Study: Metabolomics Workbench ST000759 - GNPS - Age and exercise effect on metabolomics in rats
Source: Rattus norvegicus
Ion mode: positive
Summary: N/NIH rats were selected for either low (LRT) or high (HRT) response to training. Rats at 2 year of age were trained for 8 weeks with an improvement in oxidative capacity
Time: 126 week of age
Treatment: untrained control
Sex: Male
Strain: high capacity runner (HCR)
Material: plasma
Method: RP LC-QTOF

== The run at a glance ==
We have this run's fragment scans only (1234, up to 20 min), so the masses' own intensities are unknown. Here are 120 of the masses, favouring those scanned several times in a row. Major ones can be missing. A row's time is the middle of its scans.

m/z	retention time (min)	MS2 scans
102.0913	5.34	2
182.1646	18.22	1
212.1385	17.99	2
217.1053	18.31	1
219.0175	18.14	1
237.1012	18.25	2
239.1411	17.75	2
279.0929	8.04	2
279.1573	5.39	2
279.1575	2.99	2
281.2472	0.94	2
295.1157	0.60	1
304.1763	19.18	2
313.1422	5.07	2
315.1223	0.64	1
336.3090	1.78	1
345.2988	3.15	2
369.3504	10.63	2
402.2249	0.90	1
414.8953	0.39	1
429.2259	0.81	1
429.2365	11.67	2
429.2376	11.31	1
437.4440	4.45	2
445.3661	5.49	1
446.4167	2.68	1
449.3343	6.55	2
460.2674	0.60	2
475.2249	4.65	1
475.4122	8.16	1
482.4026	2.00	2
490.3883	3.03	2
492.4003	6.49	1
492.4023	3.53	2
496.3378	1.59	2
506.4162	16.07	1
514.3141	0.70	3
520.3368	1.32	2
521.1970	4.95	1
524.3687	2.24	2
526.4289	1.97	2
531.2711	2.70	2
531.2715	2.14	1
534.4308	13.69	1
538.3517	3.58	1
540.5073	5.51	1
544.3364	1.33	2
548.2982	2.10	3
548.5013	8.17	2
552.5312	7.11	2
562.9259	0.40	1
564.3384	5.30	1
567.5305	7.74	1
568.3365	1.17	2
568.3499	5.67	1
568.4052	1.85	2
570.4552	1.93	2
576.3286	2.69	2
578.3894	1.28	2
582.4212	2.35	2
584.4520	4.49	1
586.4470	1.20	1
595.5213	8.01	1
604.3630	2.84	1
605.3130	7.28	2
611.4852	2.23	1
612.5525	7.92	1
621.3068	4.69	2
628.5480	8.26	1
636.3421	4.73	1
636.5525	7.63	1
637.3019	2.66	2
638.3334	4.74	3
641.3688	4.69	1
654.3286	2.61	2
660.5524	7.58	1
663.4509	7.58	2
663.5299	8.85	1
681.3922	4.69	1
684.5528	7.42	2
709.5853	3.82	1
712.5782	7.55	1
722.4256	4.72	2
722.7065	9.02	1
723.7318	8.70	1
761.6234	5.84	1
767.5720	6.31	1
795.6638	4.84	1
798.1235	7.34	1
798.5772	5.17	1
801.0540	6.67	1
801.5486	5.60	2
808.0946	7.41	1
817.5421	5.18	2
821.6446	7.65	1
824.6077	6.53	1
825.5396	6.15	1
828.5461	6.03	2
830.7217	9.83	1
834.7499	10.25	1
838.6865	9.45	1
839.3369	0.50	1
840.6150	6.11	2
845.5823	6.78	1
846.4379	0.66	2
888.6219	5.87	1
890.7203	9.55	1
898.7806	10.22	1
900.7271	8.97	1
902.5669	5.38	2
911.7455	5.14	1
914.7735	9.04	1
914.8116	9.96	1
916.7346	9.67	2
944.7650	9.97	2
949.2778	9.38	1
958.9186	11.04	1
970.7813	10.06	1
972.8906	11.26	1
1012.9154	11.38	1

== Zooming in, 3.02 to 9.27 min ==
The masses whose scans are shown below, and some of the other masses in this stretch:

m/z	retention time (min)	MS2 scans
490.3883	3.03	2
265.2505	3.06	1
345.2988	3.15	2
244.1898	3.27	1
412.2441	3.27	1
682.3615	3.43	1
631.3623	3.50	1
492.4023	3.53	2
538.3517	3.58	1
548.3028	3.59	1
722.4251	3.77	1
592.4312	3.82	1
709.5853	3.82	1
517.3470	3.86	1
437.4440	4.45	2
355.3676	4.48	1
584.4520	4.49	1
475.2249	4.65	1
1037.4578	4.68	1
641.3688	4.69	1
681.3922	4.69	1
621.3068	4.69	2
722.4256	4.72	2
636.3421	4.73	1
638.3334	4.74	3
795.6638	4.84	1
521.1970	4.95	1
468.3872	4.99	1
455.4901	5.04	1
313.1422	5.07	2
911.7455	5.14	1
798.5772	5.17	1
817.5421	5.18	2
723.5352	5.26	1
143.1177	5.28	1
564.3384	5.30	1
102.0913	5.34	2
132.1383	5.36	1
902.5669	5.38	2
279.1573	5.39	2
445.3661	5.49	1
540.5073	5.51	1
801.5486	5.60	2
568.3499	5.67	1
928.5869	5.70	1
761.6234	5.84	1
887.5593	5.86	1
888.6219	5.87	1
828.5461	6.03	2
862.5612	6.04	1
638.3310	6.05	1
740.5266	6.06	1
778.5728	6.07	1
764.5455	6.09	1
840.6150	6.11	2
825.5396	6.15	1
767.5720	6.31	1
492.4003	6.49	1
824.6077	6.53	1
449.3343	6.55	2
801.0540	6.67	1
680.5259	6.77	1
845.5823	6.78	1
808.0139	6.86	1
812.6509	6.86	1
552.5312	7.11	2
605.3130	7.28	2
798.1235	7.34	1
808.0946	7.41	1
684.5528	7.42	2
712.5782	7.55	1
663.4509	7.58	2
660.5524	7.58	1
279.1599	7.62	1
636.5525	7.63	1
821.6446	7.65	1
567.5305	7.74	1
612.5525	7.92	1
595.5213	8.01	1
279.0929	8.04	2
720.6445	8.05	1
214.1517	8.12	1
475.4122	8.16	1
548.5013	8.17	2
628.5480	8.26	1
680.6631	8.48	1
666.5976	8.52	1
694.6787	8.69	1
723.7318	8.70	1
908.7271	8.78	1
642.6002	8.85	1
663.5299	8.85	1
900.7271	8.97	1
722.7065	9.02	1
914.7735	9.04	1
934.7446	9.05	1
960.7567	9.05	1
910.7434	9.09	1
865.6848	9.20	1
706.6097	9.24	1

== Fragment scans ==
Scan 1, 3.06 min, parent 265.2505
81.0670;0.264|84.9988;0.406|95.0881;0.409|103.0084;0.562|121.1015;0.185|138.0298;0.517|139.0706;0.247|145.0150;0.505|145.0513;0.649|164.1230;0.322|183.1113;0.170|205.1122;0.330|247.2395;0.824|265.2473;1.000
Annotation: Unassigned.

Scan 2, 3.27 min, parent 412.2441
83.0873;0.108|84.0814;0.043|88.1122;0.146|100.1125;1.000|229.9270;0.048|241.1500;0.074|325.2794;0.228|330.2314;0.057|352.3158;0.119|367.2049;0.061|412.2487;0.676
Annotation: Tentative formulas, best first: C18H39NO7P+, score 0.24. By mass alone: 100.1125 C6H14N+, 88.1122 C5H14N+.

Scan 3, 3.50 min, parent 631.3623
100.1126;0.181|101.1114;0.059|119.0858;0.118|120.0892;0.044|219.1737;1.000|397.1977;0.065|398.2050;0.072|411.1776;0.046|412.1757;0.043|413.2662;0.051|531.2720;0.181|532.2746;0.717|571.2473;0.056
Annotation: By mass alone: 119.0858 C9H11+, 100.1126 C6H14N+.

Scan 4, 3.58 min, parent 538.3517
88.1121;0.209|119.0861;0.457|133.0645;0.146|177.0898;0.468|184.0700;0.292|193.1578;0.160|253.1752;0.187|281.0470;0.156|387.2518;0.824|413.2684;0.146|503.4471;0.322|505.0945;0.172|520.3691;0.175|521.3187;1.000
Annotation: By mass alone: 119.0861 C9H11+, 88.1121 C5H14N+.

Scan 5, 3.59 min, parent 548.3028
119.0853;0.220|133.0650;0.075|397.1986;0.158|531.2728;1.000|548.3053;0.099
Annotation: By mass alone: 119.0853 C9H11+.

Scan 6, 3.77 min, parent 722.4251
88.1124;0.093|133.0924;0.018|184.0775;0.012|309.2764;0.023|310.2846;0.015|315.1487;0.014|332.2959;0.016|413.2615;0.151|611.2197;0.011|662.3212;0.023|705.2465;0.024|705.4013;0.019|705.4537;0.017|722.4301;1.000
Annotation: Mass differences fit NH3 to 705.4013. By mass alone: 88.1124 C5H14N+.

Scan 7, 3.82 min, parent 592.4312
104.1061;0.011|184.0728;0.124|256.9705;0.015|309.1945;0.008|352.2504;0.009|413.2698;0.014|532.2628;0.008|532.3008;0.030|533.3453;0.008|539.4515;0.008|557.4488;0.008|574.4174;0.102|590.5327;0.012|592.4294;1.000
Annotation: LPC 23:1, C31H62NO7P, [M+H]+; lysophosphatidylcholine by its class-specific fragments.
Annotated peaks: 184.0728: C5H15NO4P+; 592.4294: precursor

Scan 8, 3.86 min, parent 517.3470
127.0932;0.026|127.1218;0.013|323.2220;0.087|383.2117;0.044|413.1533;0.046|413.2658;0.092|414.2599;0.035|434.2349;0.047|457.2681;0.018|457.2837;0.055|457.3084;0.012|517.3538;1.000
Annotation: Ion formula probably C29H50NaO6+. Another ion of the same compound would help confirm this.

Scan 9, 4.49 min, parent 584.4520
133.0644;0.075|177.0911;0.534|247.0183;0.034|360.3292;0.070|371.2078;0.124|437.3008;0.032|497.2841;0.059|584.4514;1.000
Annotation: Likely formula C33H58O7 ([M+NH4]+, ion C33H62NO7+).
Annotated peaks: 133.0644: C9H9O+; 177.0911: C11H13O2+; 371.2078: C19H31O7+; 584.4514: precursor
Chance of each structure for C33H58O7 [M+NH4]+: 7% CCCCCCCCCCCCCCOCCOCCOCCOCCOCCOC(=O)c1ccc(CC)cc1 (in silico); 3% CCCCCCCCCCCCCCOCCOCCOCCOCCOCCOC(=O)c1cc(C)cc(C)c1 (in silico); 90% none of these

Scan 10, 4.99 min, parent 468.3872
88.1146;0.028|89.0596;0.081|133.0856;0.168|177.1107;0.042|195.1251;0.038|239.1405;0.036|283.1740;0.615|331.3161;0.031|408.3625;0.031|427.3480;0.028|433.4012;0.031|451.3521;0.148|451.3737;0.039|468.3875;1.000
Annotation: Likely formula C24H50O7 ([M+NH4]+, ion C24H54NO7+). Likely class: Organooxygen compounds.
Annotated peaks: 283.1740: C12H27O7+ (loss of C12H27N); 468.3875: precursor
Chance of each structure for C24H50O7 [M+NH4]+: 18% Hexaethylene glycol monododecyl ether, CCCCCCCCCCCCOCCOCCOCCOCCOCCOCCO; 8% CCCCCCCCCCC(C)OCCOCCOCCOCCOCCOCCO (in silico); 74% none of these

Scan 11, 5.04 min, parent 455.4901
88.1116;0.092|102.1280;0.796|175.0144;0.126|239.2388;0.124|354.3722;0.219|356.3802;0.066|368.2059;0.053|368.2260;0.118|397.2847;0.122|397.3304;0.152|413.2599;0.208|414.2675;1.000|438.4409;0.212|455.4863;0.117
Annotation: By mass alone: 102.1280 C6H16N+, 88.1116 C5H14N+.

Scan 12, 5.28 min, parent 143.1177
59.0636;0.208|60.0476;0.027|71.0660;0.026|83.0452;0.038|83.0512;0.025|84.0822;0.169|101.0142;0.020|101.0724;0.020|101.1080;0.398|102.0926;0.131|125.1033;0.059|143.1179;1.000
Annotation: Ion formula probably C7H15N2O+. Another ion of the same compound would help confirm this.

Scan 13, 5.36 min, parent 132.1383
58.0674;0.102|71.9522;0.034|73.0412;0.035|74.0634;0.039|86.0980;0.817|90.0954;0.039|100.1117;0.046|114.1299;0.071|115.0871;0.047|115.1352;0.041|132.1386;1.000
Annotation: Ion formula probably C7H18NO+. The call may need more than this one scan.

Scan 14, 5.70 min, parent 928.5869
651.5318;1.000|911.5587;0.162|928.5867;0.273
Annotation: [M+NH4]+ of PI 40:6, C49H83O13P (rule-based lipid annotation). Sum composition; the individual chains are not resolved.
Annotated peaks: 651.5318: C36H76O7P+; 928.5867: precursor

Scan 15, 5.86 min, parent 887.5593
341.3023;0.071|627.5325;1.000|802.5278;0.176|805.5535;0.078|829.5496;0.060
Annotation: Likely formula C47H83O13P ([M+H]+, ion C47H84O13P+). Likely class: Glycerophospholipids.
Annotated peaks: 627.5325: C41H71O4+

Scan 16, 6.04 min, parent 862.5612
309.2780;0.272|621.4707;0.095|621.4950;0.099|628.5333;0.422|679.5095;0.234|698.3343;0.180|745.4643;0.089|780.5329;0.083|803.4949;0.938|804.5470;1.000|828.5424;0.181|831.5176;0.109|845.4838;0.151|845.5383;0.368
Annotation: Mass differences fit NH3 to 845.5383, C3H9N to 803.4949.

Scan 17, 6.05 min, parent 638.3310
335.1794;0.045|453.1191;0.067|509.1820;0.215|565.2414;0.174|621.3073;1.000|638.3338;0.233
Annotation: Tentative formulas, best first: C36H47F2N3O3P+, score 0.10. Mass differences fit NH3 to 621.3073.

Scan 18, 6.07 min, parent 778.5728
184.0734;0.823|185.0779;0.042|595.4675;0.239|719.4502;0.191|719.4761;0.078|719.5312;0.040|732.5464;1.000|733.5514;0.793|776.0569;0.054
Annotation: Ion formula probably C45H81NO7P+.
Annotated peaks: 184.0734: C5H15NO4P+; 595.4675: C32H68O7P+ (loss of C13H13N); 732.5464: C44H77O6P+•; 733.5514: C44H78O6P+ (loss of CH3NO)

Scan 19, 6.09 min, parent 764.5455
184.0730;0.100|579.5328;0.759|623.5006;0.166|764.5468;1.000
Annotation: Likely formula C40H78NO10P ([M+H]+, ion C40H79NO10P+).
Annotated peaks: 184.0730: C5H15NO4P+; 579.5328: C37H71O4+ (loss of C3H8NO6P); 623.5006: C34H72O7P+ (loss of C6H7NO3); 764.5468: precursor

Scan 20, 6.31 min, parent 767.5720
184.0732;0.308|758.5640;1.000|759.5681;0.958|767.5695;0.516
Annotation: Ion formula probably C44H81NO7P+. The selected precursor is its M+1 isotope peak.

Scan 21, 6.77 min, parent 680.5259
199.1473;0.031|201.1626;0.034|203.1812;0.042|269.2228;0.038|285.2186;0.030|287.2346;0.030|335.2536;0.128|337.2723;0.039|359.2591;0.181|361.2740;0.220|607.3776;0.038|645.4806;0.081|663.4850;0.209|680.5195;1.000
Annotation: Not annotated.

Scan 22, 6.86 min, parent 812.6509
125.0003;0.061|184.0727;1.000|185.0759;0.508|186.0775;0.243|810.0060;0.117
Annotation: Precursor ion composition C47H91NO7P+; no structure assigned.
Annotated peaks: 125.0003: C2H6O4P+; 184.0727: C5H15NO4P+

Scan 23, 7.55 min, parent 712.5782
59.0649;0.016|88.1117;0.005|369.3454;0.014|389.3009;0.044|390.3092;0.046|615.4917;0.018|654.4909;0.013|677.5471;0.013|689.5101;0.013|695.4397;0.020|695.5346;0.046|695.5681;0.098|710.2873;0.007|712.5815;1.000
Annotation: Mass differences fit H2O + NH3 to 677.5471. By mass alone: 88.1117 C5H14N+.

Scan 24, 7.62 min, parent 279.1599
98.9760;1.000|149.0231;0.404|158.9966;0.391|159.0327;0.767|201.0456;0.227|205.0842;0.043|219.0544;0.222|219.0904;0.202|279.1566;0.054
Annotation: Probably not a sample metabolite as such: calcium adduct ion, CaC10H27N2O4+.

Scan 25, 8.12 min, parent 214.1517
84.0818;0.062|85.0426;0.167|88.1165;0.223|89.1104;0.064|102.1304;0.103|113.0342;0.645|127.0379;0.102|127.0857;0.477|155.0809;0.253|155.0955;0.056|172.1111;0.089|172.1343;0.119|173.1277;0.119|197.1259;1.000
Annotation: Mass differences fit NH3 to 197.1259.

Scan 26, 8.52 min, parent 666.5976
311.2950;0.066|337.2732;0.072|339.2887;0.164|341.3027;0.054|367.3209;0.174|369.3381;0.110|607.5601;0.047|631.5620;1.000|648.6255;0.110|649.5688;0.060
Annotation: Ion formula probably C41H80NO5+. A better scan would help confirm this.

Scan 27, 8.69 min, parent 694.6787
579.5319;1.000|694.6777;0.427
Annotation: Likely inorganic or metal-containing ion.

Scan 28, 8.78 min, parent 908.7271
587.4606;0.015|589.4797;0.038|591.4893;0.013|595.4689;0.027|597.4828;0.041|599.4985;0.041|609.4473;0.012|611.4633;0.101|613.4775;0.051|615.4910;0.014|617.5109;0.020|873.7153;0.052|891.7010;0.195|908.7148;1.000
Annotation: Ion formula probably C55H99NNaO7+. Another ion of the same compound would help confirm this.

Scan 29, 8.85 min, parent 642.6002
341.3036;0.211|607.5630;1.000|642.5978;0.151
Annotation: Ion formula C39H80NO5+; adduct and structure open. A better scan would help confirm this.

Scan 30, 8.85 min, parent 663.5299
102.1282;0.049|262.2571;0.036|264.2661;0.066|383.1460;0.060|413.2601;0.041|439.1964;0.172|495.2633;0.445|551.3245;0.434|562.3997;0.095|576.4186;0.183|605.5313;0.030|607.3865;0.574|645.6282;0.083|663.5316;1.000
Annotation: Ion formula probably C39H76KO5+. Another ion of the same compound would help confirm this.

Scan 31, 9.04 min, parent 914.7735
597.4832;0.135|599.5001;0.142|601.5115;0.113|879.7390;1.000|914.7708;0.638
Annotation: Unknown.

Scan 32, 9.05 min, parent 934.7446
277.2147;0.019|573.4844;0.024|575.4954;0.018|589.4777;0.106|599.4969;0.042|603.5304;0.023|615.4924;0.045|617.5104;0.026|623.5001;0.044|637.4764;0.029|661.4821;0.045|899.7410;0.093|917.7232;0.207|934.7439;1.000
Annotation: Ion formula probably C57H101NNaO7+. Another ion of the same compound would help confirm this.
Annotated peaks: 277.2147: C16H30NaO2+; 573.4844: C35H66NaO4+; 603.5304: C37H72NaO4+; 617.5104: C37H70NaO5+; 623.5001: C39H68NaO4+; 661.4821: C41H66NaO5+; 917.7232: C57H98NaO7+ (loss of NH3); 934.7439: precursor

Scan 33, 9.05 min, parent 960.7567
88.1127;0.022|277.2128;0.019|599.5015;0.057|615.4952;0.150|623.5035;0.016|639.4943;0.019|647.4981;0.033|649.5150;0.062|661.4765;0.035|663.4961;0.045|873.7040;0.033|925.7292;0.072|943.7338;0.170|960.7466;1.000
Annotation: Mass differences fit NH3 to 943.7338, H2O + NH3 to 925.7292. By mass alone: 88.1127 C5H14N+.

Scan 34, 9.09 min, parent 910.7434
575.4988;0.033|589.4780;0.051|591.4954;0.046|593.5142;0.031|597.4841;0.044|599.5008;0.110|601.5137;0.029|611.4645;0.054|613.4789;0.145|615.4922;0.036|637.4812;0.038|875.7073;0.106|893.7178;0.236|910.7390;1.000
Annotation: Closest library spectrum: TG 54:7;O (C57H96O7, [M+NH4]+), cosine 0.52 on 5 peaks; too weak to name it.

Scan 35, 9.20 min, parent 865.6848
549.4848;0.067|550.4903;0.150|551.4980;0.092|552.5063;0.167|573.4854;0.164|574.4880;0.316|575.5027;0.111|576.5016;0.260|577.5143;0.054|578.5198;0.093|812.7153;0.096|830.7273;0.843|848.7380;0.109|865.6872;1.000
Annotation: Ion formula probably C53H94NaO7+. Another ion of the same compound would help confirm this.

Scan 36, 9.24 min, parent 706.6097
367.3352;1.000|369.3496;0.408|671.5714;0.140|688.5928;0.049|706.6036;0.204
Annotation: Likely the lipid CE 20:4;O (C47H76O3, [M+NH4]+). A better scan would help confirm this.
Annotated peaks: 367.3352: C27H43+

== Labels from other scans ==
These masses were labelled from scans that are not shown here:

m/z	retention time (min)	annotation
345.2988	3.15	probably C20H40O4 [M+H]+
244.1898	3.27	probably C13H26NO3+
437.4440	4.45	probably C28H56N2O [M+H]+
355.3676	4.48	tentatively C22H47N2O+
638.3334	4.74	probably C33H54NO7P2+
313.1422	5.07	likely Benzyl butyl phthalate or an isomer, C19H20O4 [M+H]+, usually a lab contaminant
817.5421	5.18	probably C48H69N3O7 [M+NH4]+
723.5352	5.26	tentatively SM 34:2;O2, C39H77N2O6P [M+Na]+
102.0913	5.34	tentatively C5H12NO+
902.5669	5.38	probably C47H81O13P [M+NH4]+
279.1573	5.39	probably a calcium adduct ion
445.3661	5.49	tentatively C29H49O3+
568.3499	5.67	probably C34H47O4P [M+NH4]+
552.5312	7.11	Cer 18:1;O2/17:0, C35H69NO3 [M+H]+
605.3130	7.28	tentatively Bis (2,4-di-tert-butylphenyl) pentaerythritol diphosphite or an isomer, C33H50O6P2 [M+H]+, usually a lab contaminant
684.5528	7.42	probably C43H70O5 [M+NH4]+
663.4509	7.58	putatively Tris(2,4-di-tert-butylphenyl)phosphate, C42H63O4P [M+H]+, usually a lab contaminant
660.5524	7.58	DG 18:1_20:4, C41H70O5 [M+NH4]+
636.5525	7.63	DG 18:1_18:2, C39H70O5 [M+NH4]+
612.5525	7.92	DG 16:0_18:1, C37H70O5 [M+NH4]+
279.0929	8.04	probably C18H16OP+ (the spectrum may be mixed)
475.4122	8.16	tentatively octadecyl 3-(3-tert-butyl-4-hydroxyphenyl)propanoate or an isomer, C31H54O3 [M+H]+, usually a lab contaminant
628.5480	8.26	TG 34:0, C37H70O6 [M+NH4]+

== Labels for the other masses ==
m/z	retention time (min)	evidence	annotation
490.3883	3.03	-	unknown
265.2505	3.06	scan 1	unknown
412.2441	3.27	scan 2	unknown
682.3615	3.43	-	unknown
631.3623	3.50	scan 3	unknown
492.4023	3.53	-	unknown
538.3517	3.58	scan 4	unknown
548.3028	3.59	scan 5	unknown
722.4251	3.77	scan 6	unknown
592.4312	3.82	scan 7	LPC 23:1, C31H62NO7P [M+H]+
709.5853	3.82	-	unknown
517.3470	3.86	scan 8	tentatively C29H50NaO6+
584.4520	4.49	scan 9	probably C33H58O7 [M+NH4]+
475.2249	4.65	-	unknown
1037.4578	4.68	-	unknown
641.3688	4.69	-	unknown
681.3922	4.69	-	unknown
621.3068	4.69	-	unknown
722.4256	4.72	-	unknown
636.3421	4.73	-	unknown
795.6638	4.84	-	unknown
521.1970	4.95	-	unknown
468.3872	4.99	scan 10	probably C24H50O7 [M+NH4]+
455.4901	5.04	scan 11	unknown
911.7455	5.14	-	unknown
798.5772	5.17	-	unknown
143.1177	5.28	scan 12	tentatively C7H15N2O+
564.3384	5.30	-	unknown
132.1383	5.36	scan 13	tentatively C7H18NO+
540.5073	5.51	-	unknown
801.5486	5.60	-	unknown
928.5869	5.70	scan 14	PI 40:6, C49H83O13P [M+NH4]+
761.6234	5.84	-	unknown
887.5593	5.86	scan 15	probably C47H83O13P [M+H]+
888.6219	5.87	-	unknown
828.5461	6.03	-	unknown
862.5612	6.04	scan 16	unknown
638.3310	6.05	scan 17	unknown
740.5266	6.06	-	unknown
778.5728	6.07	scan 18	tentatively C45H81NO7P+
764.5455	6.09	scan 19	probably C40H78NO10P [M+H]+
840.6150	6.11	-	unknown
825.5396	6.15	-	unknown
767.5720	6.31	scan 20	perhaps an isotope peak of C44H81NO7P+
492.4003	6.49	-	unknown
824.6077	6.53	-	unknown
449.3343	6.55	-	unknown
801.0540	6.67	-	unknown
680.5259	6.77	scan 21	unknown
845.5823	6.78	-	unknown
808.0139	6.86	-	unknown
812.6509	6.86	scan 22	C47H91NO7P+
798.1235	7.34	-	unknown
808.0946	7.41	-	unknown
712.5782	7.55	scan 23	unknown
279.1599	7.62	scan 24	probably a calcium adduct ion
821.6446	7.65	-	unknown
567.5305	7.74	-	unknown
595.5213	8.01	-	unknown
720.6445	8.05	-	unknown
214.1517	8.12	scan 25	unknown
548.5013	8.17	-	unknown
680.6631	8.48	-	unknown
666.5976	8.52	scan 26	tentatively C41H80NO5+
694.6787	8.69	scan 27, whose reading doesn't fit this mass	unknown
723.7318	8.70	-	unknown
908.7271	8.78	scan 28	tentatively C55H99NNaO7+
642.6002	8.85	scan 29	probably C39H80NO5+
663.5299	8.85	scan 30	tentatively C39H76KO5+
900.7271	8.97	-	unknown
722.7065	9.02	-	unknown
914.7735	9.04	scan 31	unknown
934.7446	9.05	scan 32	tentatively C57H101NNaO7+
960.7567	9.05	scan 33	unknown
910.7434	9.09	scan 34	unknown
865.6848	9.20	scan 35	tentatively C53H94NaO7+
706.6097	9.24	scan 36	likely CE 20:4;O, C47H76O3 [M+NH4]+